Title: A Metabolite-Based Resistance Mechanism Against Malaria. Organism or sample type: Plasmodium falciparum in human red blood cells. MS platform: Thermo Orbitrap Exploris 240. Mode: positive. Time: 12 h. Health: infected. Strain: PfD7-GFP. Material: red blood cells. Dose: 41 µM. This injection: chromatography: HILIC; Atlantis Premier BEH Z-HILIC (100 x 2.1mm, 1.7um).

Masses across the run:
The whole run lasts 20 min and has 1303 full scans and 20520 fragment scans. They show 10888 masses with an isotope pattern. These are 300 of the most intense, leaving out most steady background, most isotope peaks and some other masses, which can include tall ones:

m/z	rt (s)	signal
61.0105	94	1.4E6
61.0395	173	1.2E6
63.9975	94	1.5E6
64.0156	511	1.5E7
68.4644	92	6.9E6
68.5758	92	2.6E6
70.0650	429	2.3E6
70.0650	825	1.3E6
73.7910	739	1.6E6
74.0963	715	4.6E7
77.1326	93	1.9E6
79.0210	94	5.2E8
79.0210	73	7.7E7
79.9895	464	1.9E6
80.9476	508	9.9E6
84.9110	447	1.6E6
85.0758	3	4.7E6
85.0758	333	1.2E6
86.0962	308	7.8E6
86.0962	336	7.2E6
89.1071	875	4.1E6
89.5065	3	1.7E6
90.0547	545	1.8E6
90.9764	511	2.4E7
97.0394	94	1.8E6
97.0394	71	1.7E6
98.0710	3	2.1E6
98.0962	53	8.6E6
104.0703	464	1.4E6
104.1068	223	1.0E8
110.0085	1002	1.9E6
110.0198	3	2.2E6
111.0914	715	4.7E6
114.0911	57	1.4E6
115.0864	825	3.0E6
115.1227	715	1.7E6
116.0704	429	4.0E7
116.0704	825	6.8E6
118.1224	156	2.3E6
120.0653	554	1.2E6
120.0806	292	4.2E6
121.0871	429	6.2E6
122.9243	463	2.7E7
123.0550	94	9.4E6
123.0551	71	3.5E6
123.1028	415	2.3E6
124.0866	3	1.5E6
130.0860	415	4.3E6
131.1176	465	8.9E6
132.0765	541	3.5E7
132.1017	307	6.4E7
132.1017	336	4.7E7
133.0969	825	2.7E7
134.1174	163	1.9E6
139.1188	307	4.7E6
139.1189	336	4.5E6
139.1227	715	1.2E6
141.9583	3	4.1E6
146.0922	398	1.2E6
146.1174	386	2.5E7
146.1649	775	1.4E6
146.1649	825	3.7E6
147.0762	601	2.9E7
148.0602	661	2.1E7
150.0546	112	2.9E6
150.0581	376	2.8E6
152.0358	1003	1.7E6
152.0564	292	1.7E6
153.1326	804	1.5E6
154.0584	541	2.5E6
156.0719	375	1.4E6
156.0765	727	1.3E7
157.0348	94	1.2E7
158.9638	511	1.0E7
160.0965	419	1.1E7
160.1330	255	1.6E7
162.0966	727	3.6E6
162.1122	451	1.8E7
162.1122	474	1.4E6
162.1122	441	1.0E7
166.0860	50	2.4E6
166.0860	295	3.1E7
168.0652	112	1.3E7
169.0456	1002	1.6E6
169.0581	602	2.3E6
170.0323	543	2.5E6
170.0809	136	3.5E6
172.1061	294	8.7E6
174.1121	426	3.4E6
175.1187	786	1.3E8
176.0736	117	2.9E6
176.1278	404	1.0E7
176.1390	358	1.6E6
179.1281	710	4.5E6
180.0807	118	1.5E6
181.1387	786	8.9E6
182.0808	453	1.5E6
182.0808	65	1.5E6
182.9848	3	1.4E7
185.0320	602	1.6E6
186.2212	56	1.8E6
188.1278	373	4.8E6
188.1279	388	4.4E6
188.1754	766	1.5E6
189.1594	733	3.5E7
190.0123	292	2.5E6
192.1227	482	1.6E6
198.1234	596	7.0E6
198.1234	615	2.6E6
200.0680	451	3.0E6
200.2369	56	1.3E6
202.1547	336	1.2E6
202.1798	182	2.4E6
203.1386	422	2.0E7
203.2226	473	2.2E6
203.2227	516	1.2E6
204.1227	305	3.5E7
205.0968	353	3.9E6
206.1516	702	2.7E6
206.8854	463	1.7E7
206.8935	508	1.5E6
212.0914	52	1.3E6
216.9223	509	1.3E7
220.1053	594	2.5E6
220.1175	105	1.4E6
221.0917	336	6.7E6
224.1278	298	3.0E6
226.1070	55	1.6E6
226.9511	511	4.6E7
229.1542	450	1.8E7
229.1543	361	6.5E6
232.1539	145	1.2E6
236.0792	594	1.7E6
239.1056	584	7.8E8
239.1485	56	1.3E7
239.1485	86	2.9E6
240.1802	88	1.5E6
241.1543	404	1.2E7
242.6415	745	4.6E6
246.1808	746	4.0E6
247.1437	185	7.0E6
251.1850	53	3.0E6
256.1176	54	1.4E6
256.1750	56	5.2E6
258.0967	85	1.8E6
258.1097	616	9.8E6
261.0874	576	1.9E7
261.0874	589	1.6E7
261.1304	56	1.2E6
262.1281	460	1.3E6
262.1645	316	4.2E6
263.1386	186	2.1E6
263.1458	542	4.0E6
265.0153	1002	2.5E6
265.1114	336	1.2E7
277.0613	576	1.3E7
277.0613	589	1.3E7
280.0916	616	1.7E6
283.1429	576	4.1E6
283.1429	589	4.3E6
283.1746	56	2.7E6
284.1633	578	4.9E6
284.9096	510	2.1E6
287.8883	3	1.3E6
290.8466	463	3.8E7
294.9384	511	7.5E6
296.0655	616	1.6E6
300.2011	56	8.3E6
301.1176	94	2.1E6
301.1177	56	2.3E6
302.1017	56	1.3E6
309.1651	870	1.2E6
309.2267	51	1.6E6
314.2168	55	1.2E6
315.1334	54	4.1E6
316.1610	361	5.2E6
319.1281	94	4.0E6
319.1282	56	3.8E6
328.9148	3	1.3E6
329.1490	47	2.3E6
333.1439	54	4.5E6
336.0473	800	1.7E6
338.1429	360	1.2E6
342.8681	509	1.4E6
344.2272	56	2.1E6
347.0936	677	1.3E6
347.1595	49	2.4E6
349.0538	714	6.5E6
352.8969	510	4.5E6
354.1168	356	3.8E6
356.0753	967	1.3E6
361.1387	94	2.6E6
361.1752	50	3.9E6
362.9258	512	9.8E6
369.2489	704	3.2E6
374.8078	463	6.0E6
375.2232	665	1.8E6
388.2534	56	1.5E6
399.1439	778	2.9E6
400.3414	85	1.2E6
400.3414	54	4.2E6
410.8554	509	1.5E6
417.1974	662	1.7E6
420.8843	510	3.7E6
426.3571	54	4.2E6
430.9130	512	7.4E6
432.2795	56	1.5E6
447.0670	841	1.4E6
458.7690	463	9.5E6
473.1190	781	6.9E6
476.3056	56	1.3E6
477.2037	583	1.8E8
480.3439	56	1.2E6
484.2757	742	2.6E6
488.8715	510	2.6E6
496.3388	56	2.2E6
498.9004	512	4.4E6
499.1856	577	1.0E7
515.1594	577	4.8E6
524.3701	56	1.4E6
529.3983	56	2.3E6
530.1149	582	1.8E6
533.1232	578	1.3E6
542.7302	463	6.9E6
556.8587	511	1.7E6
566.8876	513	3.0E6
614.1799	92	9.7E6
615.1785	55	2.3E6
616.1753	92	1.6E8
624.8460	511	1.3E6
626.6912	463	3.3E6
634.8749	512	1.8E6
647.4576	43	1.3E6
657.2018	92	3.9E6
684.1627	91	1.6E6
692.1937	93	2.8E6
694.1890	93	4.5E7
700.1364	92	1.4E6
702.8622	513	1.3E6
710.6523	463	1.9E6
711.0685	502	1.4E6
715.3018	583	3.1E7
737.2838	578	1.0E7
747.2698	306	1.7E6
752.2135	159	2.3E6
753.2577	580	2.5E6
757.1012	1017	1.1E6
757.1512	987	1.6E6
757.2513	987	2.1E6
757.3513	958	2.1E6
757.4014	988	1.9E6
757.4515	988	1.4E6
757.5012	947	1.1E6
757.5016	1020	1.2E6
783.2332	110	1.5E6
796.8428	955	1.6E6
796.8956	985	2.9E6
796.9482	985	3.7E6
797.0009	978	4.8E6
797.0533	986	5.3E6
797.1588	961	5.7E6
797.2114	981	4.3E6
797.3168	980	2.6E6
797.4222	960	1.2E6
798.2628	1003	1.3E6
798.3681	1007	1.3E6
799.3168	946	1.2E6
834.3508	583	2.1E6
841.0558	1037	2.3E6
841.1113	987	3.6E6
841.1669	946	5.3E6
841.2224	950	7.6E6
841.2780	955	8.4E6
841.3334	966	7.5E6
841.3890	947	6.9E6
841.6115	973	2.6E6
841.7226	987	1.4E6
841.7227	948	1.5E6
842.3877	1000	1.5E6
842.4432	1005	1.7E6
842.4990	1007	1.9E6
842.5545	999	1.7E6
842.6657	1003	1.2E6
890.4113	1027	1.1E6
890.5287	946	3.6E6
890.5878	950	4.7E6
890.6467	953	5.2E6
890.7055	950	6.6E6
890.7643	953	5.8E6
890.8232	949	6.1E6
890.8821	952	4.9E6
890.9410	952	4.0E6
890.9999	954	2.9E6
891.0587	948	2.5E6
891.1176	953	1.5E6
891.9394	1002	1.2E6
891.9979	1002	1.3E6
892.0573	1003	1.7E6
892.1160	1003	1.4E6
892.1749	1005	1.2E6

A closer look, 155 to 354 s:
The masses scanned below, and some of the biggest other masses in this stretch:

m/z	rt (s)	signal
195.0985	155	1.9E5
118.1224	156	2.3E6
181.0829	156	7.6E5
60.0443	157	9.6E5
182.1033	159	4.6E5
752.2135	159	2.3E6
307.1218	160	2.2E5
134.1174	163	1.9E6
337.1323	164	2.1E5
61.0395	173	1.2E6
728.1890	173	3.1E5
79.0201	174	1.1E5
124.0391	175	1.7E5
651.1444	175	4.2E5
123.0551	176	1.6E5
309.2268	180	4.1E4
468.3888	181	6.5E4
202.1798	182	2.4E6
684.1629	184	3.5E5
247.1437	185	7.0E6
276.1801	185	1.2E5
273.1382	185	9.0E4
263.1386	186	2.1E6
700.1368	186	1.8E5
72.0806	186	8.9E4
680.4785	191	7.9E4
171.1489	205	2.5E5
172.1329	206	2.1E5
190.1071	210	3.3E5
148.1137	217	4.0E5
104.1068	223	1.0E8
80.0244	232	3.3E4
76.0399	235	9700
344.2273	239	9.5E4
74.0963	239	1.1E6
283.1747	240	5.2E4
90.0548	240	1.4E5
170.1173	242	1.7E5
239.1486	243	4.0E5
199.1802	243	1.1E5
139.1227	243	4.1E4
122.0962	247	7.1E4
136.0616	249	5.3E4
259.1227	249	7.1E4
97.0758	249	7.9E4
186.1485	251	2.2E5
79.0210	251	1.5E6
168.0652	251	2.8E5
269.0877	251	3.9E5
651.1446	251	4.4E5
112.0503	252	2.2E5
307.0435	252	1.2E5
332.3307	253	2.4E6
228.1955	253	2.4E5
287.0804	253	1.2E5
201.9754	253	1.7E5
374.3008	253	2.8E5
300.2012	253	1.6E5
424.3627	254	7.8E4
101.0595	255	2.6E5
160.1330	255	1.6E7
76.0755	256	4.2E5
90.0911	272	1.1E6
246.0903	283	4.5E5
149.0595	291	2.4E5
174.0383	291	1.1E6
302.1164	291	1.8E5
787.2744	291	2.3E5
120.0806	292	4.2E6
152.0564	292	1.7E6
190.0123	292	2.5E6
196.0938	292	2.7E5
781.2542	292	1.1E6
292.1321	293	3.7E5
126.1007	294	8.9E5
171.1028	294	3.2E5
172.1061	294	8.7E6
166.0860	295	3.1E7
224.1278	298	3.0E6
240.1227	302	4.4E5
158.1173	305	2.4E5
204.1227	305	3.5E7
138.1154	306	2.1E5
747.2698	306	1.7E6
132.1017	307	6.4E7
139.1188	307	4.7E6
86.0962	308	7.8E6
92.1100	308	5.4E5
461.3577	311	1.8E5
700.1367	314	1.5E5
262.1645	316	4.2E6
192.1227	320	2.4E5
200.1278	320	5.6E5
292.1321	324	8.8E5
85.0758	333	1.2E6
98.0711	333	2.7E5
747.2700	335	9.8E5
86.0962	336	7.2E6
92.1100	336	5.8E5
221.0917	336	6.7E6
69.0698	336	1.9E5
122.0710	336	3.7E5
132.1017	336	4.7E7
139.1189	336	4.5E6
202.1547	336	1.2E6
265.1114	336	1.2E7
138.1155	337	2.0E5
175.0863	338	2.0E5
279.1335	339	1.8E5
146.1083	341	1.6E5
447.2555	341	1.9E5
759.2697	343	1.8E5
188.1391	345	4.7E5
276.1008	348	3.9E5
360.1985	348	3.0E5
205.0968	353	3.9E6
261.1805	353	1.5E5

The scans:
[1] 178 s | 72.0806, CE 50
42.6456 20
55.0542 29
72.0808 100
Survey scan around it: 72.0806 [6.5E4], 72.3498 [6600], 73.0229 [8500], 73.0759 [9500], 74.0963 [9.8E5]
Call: The ion is C4H10N+. This scan alone may not settle the call. Estimated probability 0.98.
Annotated peaks:
72.0808: C4H10N+ (precursor)
55.0542: C4H7+ (loss of NH3)

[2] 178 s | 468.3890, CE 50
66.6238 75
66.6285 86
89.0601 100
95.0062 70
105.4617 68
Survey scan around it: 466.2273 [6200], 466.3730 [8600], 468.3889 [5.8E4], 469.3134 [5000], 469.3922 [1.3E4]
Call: The ion is C24H54NO7+. This scan alone may not settle the call. Some main peaks are unassigned, so the spectrum may be mixed.

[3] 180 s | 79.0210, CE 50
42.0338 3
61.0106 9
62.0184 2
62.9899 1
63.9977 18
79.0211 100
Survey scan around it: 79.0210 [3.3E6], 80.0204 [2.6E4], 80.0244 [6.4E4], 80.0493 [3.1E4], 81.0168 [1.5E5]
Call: Likely Dimethyl sulfoxide, C[S+](C)[O-] (C2H6OS, [M+H]+). Estimated probability 0.89.
Ranked candidates for C2H6OS [M+H]+:
0.89 Dimethyl sulfoxide, C[S+](C)[O-]
0.11 not listed
Annotated peaks:
79.0211: C2H7OS+ (precursor)
62.9899: CH3OS+ (loss of CH4)
61.0106: C2H5S+ (loss of H2O)

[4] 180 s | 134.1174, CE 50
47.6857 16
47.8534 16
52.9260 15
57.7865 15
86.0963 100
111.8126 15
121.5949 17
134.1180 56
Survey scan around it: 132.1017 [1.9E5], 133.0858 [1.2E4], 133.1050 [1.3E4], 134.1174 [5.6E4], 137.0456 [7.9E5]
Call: C6H16NO2+; most likely C6H15NO2 as [M+H]+. No structure assigned. Estimated probability 0.76.
Annotated peaks:
134.1180: C6H16NO2+ (precursor)
86.0963: C5H12N+ (loss of CH4O2)

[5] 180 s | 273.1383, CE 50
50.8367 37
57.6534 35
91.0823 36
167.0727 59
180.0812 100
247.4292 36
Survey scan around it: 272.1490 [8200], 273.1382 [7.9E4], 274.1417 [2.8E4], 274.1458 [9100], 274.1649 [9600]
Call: The ion is C19H17N2+. This scan alone may not settle the call. Estimated probability 0.97.
Ranked candidates for C19H16N2 [M+H]+:
0.07 9-(2-pyridin-2-ylethyl)carbazole, c1ccc(CCn2c3ccccc3c3ccccc32)nc1
0.05 9-(2-pyridin-4-ylethyl)carbazole, c1ccc2c(c1)c1ccccc1n2CCc1ccncc1
0.88 not listed
Annotated peaks:
180.0812: C13H10N+ (loss of C6H7N)
167.0727: C12H9N+•

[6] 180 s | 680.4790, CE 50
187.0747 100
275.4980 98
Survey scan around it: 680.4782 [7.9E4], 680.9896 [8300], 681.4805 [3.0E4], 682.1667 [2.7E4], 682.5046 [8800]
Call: Best ion formula, uncertain: C42H67NO4P+. This ion alone may not settle the call.

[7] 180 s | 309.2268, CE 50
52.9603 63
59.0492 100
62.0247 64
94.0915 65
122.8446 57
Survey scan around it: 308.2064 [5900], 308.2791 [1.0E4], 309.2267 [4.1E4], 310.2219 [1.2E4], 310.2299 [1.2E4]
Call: The ion is C15H33O6+. This scan alone may not settle the call. Some main peaks are unassigned, so the spectrum may be mixed.

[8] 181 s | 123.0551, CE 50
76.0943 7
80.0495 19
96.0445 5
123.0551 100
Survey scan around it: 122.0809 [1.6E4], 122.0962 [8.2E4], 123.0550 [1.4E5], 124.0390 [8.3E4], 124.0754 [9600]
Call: C6H7N2O+; most likely C6H6N2O as [M+H]+. No structure assigned. Estimated probability 0.83.
Ranked candidates for C6H6N2O [M+H]+:
0.49 Nicotinamide, NC(=O)c1cccnc1
0.19 Isonicotinamide, NC(=O)c1ccncc1
0.03 CC1=NNC(=O)C12C=C2 (in silico)
0.29 not listed
Annotated peaks:
123.0551: C6H7N2O+ (precursor)
96.0445: C5H6NO+ (loss of HCN)
80.0495: C5H6N+ (loss of HNCO)

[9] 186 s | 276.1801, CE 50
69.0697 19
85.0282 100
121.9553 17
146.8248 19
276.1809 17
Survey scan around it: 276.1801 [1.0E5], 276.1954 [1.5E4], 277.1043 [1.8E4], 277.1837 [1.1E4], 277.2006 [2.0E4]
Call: The ion is C13H26NO5+. Estimated probability 0.90.
Annotated peaks:
276.1809: C13H26NO5+ (precursor)
85.0282: C4H5O2+
69.0697: C5H9+

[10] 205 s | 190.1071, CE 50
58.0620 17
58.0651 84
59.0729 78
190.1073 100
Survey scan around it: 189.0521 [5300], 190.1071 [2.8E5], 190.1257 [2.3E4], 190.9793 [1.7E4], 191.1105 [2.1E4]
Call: The ion is C8H16NO4+. Estimated probability 0.90.
Annotated peaks:
190.1073: C8H16NO4+ (precursor)
58.0651: C3H8N+

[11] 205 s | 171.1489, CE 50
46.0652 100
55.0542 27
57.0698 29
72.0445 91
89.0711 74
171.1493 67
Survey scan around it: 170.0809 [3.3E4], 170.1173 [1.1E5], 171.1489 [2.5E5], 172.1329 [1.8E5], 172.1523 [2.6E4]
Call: C9H18N2O, seen as [M+H]+; assigned to 3-Cyclohexyl-1,1-dimethylurea, CN(C)C(=O)NC1CCCCC1. Estimated probability 0.91. Class: Organic carbonic acids and derivatives.
Ranked candidates for C9H18N2O [M+H]+:
0.91 3-Cyclohexyl-1,1-dimethylurea, CN(C)C(=O)NC1CCCCC1
0.09 not listed
Annotated peaks:
171.1493: C9H19N2O+ (precursor)
89.0711: C3H9N2O+ (loss of C6H10)
72.0445: C3H6NO+ (loss of C6H13N)
57.0698: C4H9+
55.0542: C4H7+
46.0652: C2H8N+

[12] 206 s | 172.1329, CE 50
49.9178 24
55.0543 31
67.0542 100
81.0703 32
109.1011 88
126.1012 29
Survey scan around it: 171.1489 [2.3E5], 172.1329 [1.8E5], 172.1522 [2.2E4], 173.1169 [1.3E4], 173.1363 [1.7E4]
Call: The ion is C9H18NO2+. Estimated probability 1.00.
Annotated peaks:
109.1011: C8H13+ (loss of CH5NO2)
81.0703: C6H9+ (loss of C3H9NO2)
67.0542: C5H7+
55.0543: C4H7+

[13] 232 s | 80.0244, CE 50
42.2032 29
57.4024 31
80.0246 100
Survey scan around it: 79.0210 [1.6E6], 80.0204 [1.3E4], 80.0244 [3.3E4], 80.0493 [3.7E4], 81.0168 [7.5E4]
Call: The ion is C2H7OS+. The selected precursor is its M+1 isotope peak. The spectrum may be mixed.

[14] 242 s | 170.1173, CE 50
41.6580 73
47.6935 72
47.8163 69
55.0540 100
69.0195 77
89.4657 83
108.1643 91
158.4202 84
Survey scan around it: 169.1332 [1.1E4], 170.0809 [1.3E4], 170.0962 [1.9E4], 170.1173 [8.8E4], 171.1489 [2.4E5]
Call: The ion is C9H16NO2+. Some main peaks are unassigned, so the spectrum may be mixed.

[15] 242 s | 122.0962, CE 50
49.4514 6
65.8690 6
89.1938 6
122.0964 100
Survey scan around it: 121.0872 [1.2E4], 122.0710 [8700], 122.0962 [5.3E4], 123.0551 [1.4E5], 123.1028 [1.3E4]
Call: Best ion formula, uncertain: C8H12N+. This scan alone may not settle the call.

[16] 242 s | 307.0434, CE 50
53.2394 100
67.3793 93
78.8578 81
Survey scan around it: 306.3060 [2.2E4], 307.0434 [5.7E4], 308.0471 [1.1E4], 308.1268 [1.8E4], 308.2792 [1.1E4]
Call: The ion is C10H12KN4O5+. This ion alone may not settle the call. Some main peaks are unassigned, so the spectrum may be mixed.

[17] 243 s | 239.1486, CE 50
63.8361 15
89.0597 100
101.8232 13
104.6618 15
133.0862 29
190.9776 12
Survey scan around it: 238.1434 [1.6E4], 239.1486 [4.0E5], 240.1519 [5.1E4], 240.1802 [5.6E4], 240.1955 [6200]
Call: C10H23O6+; most likely C10H22O6 as [M+H]+. No structure assigned. Estimated probability 0.72.
Ranked candidates for C10H22O6 [M+H]+:
0.46 pentaethylene glycol, OCCOCCOCCOCCOCCO
0.54 not listed
Annotated peaks:
133.0862: C6H13O3+
89.0597: C4H9O2+

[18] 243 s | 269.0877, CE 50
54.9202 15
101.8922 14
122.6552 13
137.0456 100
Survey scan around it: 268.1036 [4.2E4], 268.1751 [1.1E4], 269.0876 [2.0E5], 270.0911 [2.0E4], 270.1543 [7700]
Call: C10H13N4O5+; most likely C10H12N4O5 as [M+H]+. No structure assigned. Estimated probability 0.73.
Ranked candidates for C10H12N4O5 [M+H]+:
0.37 Inosine, O=c1nc[nH]c2c1ncn2C1OC(CO)C(O)C1O
0.09 Allopurinol riboside, OCC1OC(n2ncc3c(O)ncnc32)C(O)C1O
0.04 O=c1ncn(C2OC(CO)C(O)C2O)c2nc[nH]c12
0.50 not listed
Annotated peaks:
137.0456: C5H5N4O+

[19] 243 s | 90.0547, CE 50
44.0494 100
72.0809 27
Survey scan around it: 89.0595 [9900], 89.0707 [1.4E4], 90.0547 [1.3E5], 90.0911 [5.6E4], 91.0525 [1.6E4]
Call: Tentatively Alanine, CC(N)C(=O)O (C3H7NO2, [M+H]+). Estimated probability 0.51. Class: Carboxylic acids and derivatives.
Ranked candidates for C3H7NO2 [M+H]+:
0.51 Alanine, CC(N)C(=O)O
0.13 Sarcosine, CNCC(=O)O
0.36 not listed
Annotated peaks:
44.0494: C2H6N+ (loss of CH2O2)

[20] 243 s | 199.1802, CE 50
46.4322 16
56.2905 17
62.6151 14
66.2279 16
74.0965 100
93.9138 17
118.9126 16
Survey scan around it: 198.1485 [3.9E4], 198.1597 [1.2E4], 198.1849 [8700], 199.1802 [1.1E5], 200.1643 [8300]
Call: C11H23N2O+; most likely C11H22N2O as [M+H]+. No structure assigned. Estimated probability 0.78.
Ranked candidates for C11H22N2O [M+H]+:
0.10 1-butyl-3-cyclohexylurea, CCCCNC(=O)NC1CCCCC1
0.90 not listed
Annotated peaks:
74.0965: C4H12N+

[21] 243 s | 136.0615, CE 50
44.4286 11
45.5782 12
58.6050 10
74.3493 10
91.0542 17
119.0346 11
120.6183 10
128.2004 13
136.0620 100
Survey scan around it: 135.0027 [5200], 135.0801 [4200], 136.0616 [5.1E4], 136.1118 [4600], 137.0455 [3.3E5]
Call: The ion is C5H6N5+.

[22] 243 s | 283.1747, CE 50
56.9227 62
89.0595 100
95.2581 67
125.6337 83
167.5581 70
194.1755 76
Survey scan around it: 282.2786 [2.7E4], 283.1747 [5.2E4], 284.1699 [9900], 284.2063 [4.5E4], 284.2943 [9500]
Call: C12H27O7+; most likely C12H26O7 as [M+H]+. No structure assigned. Some main peaks are unassigned, so the spectrum may be mixed.

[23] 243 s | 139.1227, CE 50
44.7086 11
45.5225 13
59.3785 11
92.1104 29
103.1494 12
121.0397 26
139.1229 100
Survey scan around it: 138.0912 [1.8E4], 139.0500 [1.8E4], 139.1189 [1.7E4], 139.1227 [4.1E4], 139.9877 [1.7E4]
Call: The ion is C8H15N2+. This scan alone may not settle the call. Some main peaks are unassigned, so the spectrum may be mixed.

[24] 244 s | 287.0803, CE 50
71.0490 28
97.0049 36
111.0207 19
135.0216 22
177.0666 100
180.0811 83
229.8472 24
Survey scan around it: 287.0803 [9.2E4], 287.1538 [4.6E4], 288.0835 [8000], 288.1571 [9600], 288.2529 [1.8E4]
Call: Tentatively CCC1(COP(C)(=O)OC)COP(C)(=O)OC1 (C9H20O6P2, [M+H]+). This scan alone may not settle the call. Estimated probability 0.66.
Ranked candidates for C9H20O6P2 [M+H]+:
0.66 CCC1(COP(C)(=O)OC)COP(C)(=O)OC1
0.34 not listed
Annotated peaks:
177.0666: C7H14O3P+
111.0207: C2H8O3P+
97.0049: CH6O3P+
71.0490: C4H7O+

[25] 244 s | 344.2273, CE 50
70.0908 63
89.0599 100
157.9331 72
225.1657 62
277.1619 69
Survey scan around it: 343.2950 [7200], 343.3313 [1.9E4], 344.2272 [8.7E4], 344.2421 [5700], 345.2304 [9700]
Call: Tentatively heptaethylene glycol, OCCOCCOCCOCCOCCOCCOCCO (C14H30O8, [M+NH4]+). Some main peaks are unassigned, so the spectrum may be mixed.

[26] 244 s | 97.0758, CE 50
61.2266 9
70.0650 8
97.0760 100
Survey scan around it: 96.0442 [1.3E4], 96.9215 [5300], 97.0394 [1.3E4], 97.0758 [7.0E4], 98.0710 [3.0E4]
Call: The ion is C5H9N2+. This scan alone may not settle the call.

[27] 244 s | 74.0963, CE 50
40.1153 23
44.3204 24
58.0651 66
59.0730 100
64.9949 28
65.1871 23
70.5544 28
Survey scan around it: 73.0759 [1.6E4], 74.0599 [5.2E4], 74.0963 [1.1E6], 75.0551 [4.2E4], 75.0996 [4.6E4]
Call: The ion is C4H12N+. Estimated probability 0.99. Class: Organonitrogen compounds.
Annotated peaks:
58.0651: C3H8N+ (loss of CH4)

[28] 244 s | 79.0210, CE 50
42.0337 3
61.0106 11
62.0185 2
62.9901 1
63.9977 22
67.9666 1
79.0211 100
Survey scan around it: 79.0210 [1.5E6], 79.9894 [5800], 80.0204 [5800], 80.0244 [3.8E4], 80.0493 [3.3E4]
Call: Likely Dimethyl sulfoxide, C[S+](C)[O-] (C2H6OS, [M+H]+). Estimated probability 0.90.
Ranked candidates for C2H6OS [M+H]+:
0.90 Dimethyl sulfoxide, C[S+](C)[O-]
0.10 not listed
Annotated peaks:
79.0211: C2H7OS+ (precursor)
62.9901: CH3OS+ (loss of CH4)
61.0106: C2H5S+ (loss of H2O)

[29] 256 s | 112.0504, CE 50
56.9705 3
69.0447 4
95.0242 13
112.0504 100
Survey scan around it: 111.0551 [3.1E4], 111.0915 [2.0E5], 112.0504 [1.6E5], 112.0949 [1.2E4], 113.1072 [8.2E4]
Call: The ion is C4H6N3O+. May be an in-source fragment. Estimated probability 1.00.
Annotated peaks:
112.0504: C4H6N3O+ (precursor)
95.0242: C4H3N2O+ (loss of NH3)
69.0447: C3H5N2+ (loss of HNCO)

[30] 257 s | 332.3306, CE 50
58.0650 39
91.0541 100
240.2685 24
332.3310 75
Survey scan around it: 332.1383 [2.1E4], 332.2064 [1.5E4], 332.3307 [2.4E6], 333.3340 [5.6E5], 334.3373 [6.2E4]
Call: The ion is C23H42N+. Estimated probability 1.00. Class: Benzene and substituted derivatives.
Annotated peaks:
332.3310: C23H42N+ (precursor)
240.2685: C16H34N+ (loss of C7H8)
91.0541: C7H7+
58.0650: C3H8N+

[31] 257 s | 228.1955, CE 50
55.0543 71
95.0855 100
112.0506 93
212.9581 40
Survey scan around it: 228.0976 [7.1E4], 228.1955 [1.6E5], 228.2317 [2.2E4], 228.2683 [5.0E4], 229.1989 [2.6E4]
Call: The ion is C13H26NO2+. Estimated probability 0.98.
Annotated peaks:
95.0855: C7H11+
55.0543: C4H7+

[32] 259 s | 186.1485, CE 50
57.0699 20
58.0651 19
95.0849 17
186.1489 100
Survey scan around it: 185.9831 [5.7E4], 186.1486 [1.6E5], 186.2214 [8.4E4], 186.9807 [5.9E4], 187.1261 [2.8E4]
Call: The ion is C10H20NO2+. Estimated probability 0.99.
Annotated peaks:
186.1489: C10H20NO2+ (precursor)
95.0849: C7H11+ (loss of C3H9NO2)
58.0651: C3H8N+
57.0699: C4H9+

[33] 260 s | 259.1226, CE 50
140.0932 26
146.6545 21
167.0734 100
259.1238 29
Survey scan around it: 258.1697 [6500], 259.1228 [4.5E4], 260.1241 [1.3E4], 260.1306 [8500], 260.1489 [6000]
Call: Best ion formula, uncertain: C18H15N2+. This scan alone may not settle the call. Estimated probability 0.85.
Annotated peaks:
259.1238: C18H15N2+ (precursor)
167.0734: C12H9N+•

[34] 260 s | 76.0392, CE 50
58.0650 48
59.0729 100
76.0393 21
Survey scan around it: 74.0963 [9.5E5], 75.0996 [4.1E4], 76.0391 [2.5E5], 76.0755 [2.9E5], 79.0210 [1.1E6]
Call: The ion is C2H6NO2+. Some main peaks are unassigned, so the spectrum may be mixed. The spectrum may be mixed.

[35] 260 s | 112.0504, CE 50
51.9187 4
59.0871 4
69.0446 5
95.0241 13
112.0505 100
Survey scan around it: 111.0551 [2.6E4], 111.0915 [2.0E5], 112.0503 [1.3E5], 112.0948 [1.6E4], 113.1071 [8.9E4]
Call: The ion is C4H6N3O+. May be an in-source fragment. Estimated probability 1.00.
Annotated peaks:
112.0505: C4H6N3O+ (precursor)
95.0241: C4H3N2O+ (loss of NH3)
69.0446: C3H5N2+ (loss of HNCO)

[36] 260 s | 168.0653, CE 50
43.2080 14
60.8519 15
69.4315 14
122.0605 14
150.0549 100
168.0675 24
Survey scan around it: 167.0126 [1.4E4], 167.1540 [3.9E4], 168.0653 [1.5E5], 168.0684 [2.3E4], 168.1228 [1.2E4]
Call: C8H10NO3+; most likely C8H9NO3 as [M+H]+. No structure assigned. Estimated probability 0.77.
Annotated peaks:
150.0549: C8H8NO2+ (loss of H2O)
122.0605: C7H8NO+ (loss of CH2O2)

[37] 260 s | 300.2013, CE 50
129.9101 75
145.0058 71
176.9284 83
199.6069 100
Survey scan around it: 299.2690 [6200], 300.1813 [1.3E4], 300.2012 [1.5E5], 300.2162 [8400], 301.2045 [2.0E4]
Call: Best ion formula, uncertain: C12H30NO7+. This scan alone may not settle the call. Some main peaks are unassigned, so the spectrum may be mixed.

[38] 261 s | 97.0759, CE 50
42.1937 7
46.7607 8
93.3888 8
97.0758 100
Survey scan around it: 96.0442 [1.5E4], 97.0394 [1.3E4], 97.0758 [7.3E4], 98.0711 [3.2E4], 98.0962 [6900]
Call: The ion is C5H9N2+. This scan alone may not settle the call.

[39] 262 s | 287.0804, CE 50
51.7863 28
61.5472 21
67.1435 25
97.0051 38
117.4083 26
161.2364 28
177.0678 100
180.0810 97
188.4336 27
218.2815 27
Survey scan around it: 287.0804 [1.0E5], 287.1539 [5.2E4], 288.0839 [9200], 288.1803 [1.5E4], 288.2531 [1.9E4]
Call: Best ion formula, uncertain: C9H21O6P2+. This scan alone may not settle the call.

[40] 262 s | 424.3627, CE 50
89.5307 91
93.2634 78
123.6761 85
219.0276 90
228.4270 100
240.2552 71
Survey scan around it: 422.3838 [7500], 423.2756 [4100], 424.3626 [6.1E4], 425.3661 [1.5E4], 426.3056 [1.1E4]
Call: Best ion formula, uncertain: C22H50NO6+. This scan alone may not settle the call. Some main peaks are unassigned, so the spectrum may be mixed.

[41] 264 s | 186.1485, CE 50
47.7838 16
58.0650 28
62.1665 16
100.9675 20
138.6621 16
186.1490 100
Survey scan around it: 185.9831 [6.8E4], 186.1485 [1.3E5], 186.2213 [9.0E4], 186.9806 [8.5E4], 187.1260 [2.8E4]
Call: Best ion formula, uncertain: C10H20NO2+. The spectrum may be mixed.

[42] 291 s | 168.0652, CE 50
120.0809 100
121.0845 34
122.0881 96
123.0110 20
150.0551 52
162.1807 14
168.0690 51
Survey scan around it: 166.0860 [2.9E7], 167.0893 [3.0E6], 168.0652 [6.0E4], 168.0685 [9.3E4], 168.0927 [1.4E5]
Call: Losses from the precursor: H2O to 150.0551. Low-mass fragments fit 120.0809 C8H10N+. Often a marker: 120.0809 (phenylalanine immonium); isomers are possible. The spectrum may be mixed.

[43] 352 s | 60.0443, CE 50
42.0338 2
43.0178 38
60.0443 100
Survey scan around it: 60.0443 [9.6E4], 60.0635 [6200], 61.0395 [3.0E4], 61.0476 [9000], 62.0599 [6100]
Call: The ion is C2H6NO+. Estimated probability 1.00.
Annotated peaks:
60.0443: C2H6NO+ (precursor)
43.0178: C2H3O+ (loss of NH3)
42.0338: C2H4N+ (loss of H2O)

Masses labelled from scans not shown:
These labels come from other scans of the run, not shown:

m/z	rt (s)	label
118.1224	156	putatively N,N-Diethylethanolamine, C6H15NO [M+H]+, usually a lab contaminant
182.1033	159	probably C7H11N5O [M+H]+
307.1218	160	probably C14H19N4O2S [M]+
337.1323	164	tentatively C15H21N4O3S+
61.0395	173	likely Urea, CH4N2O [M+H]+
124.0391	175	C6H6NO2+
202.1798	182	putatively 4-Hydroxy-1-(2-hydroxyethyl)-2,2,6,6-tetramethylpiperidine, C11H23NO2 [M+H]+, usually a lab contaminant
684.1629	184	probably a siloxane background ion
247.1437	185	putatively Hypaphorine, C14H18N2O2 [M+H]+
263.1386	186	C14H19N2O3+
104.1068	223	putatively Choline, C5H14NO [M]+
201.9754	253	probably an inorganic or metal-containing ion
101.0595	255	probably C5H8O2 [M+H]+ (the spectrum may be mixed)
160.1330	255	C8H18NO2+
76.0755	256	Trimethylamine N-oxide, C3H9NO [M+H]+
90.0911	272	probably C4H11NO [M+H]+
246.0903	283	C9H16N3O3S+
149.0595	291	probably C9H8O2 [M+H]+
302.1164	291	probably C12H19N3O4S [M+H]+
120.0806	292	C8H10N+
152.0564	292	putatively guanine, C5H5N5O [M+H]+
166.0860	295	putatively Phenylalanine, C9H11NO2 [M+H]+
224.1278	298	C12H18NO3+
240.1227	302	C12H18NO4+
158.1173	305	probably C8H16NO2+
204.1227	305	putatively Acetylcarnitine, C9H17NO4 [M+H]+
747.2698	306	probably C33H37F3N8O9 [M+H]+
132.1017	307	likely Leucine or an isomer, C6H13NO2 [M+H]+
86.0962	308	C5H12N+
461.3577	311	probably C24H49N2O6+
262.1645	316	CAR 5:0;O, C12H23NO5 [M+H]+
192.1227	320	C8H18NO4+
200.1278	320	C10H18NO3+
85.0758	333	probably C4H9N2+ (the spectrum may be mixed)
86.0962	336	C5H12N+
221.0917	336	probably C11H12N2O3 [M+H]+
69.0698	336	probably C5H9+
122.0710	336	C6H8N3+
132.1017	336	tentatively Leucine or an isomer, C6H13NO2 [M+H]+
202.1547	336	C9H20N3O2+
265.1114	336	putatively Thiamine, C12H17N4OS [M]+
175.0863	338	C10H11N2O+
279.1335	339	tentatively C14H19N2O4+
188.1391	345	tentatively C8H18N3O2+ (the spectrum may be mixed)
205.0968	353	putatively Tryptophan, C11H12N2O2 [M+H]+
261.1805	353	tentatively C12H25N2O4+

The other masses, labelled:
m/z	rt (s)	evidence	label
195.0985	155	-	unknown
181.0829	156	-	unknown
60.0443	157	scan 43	C2H6NO+
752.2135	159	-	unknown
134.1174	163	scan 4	probably C6H15NO2 [M+H]+
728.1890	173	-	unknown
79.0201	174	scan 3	likely Dimethyl sulfoxide, C2H6OS [M+H]+, usually a lab contaminant
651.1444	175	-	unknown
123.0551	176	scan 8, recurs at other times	probably C6H6N2O [M+H]+ (perhaps background, or a peak's tail)
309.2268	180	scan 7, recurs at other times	probably C15H33O6+ (the spectrum may be mixed) (perhaps background, or a peak's tail)
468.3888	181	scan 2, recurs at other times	probably C24H54NO7+ (the spectrum may be mixed) (perhaps background, or a peak's tail)
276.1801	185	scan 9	C13H26NO5+
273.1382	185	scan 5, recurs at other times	probably C19H17N2+ (perhaps background, or a peak's tail)
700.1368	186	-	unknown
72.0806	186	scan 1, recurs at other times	probably C4H10N+ (perhaps background, or a peak's tail)
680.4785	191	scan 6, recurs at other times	tentatively C42H67NO4P+ (perhaps background, or a peak's tail)
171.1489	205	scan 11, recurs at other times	3-Cyclohexyl-1,1-dimethylurea, C9H18N2O [M+H]+ (perhaps background, or a peak's tail)
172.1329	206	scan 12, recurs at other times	C9H18NO2+ (perhaps background, or a peak's tail)
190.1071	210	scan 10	C8H16NO4+
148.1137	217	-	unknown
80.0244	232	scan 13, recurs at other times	perhaps an isotope peak of C2H7OS+ (perhaps background, or a peak's tail)
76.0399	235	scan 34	probably C2H6NO2+ (the spectrum may be mixed)
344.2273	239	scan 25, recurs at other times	tentatively heptaethylene glycol, C14H30O8 [M+NH4]+ (the spectrum may be mixed), usually a lab contaminant (perhaps background, or a peak's tail)
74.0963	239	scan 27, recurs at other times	C4H12N+ (perhaps background, or a peak's tail)
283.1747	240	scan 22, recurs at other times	probably C12H26O7 [M+H]+ (the spectrum may be mixed) (perhaps background, or a peak's tail)
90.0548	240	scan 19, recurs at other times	tentatively Alanine, C3H7NO2 [M+H]+ (perhaps background, or a peak's tail)
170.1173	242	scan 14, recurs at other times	probably C9H16NO2+ (the spectrum may be mixed) (perhaps background, or a peak's tail)
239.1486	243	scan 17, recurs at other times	probably C10H22O6 [M+H]+ (perhaps background, or a peak's tail)
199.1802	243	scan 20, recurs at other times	probably C11H22N2O [M+H]+ (perhaps background, or a peak's tail)
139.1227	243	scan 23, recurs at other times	probably C8H15N2+ (the spectrum may be mixed) (perhaps background, or a peak's tail)
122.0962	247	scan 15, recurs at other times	tentatively C8H12N+ (perhaps background, or a peak's tail)
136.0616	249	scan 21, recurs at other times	probably C5H6N5+ (perhaps background, or a peak's tail)
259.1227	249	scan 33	tentatively C18H15N2+
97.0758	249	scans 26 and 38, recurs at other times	probably C5H9N2+ (perhaps background, or a peak's tail)
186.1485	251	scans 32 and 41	C10H20NO2+
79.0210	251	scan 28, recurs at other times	likely Dimethyl sulfoxide, C2H6OS [M+H]+, usually a lab contaminant (perhaps background, or a peak's tail)
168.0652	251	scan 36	probably C8H9NO3 [M+H]+
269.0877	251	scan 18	probably C10H12N4O5 [M+H]+
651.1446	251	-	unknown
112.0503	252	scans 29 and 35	C4H6N3O+
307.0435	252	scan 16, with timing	probably [M+K]+ of the molecule that gives 269.0877 (C10H12N4O5)
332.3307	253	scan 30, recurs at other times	C23H42N+ (perhaps background, or a peak's tail)
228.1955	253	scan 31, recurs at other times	C13H26NO2+ (perhaps background, or a peak's tail)
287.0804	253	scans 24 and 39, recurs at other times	tentatively CCC1(COP(C)(=O)OC)COP(C)(=O)OC1, C9H20O6P2 [M+H]+, usually a lab contaminant (perhaps background, or a peak's tail)
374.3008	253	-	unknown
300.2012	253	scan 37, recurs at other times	tentatively C12H30NO7+ (the spectrum may be mixed) (perhaps background, or a peak's tail)
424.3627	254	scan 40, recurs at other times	tentatively C22H50NO6+ (the spectrum may be mixed) (perhaps background, or a peak's tail)
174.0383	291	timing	probably [M+Na]+ of the molecule that gives 152.0564 (putatively guanine)
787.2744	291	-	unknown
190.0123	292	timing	probably [M+K]+ of the molecule that gives 152.0564 (putatively guanine)
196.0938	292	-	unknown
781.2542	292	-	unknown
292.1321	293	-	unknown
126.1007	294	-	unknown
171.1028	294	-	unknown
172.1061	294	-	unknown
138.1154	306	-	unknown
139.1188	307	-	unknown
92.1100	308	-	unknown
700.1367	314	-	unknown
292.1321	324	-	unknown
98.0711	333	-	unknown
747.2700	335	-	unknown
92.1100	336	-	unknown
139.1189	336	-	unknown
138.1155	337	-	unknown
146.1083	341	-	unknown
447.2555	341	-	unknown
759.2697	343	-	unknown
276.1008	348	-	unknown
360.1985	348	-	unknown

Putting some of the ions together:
- At 251 s, 2 masses probably come from one molecule, C10H12N4O5: 269.0877 [M+H]+ and 307.0435 [M+K]+.
- At 292 s, 3 masses probably come from one molecule, putatively guanine (C5H5N5O): 152.0564 [M+H]+, 174.0383 [M+Na]+ and 190.0123 [M+K]+.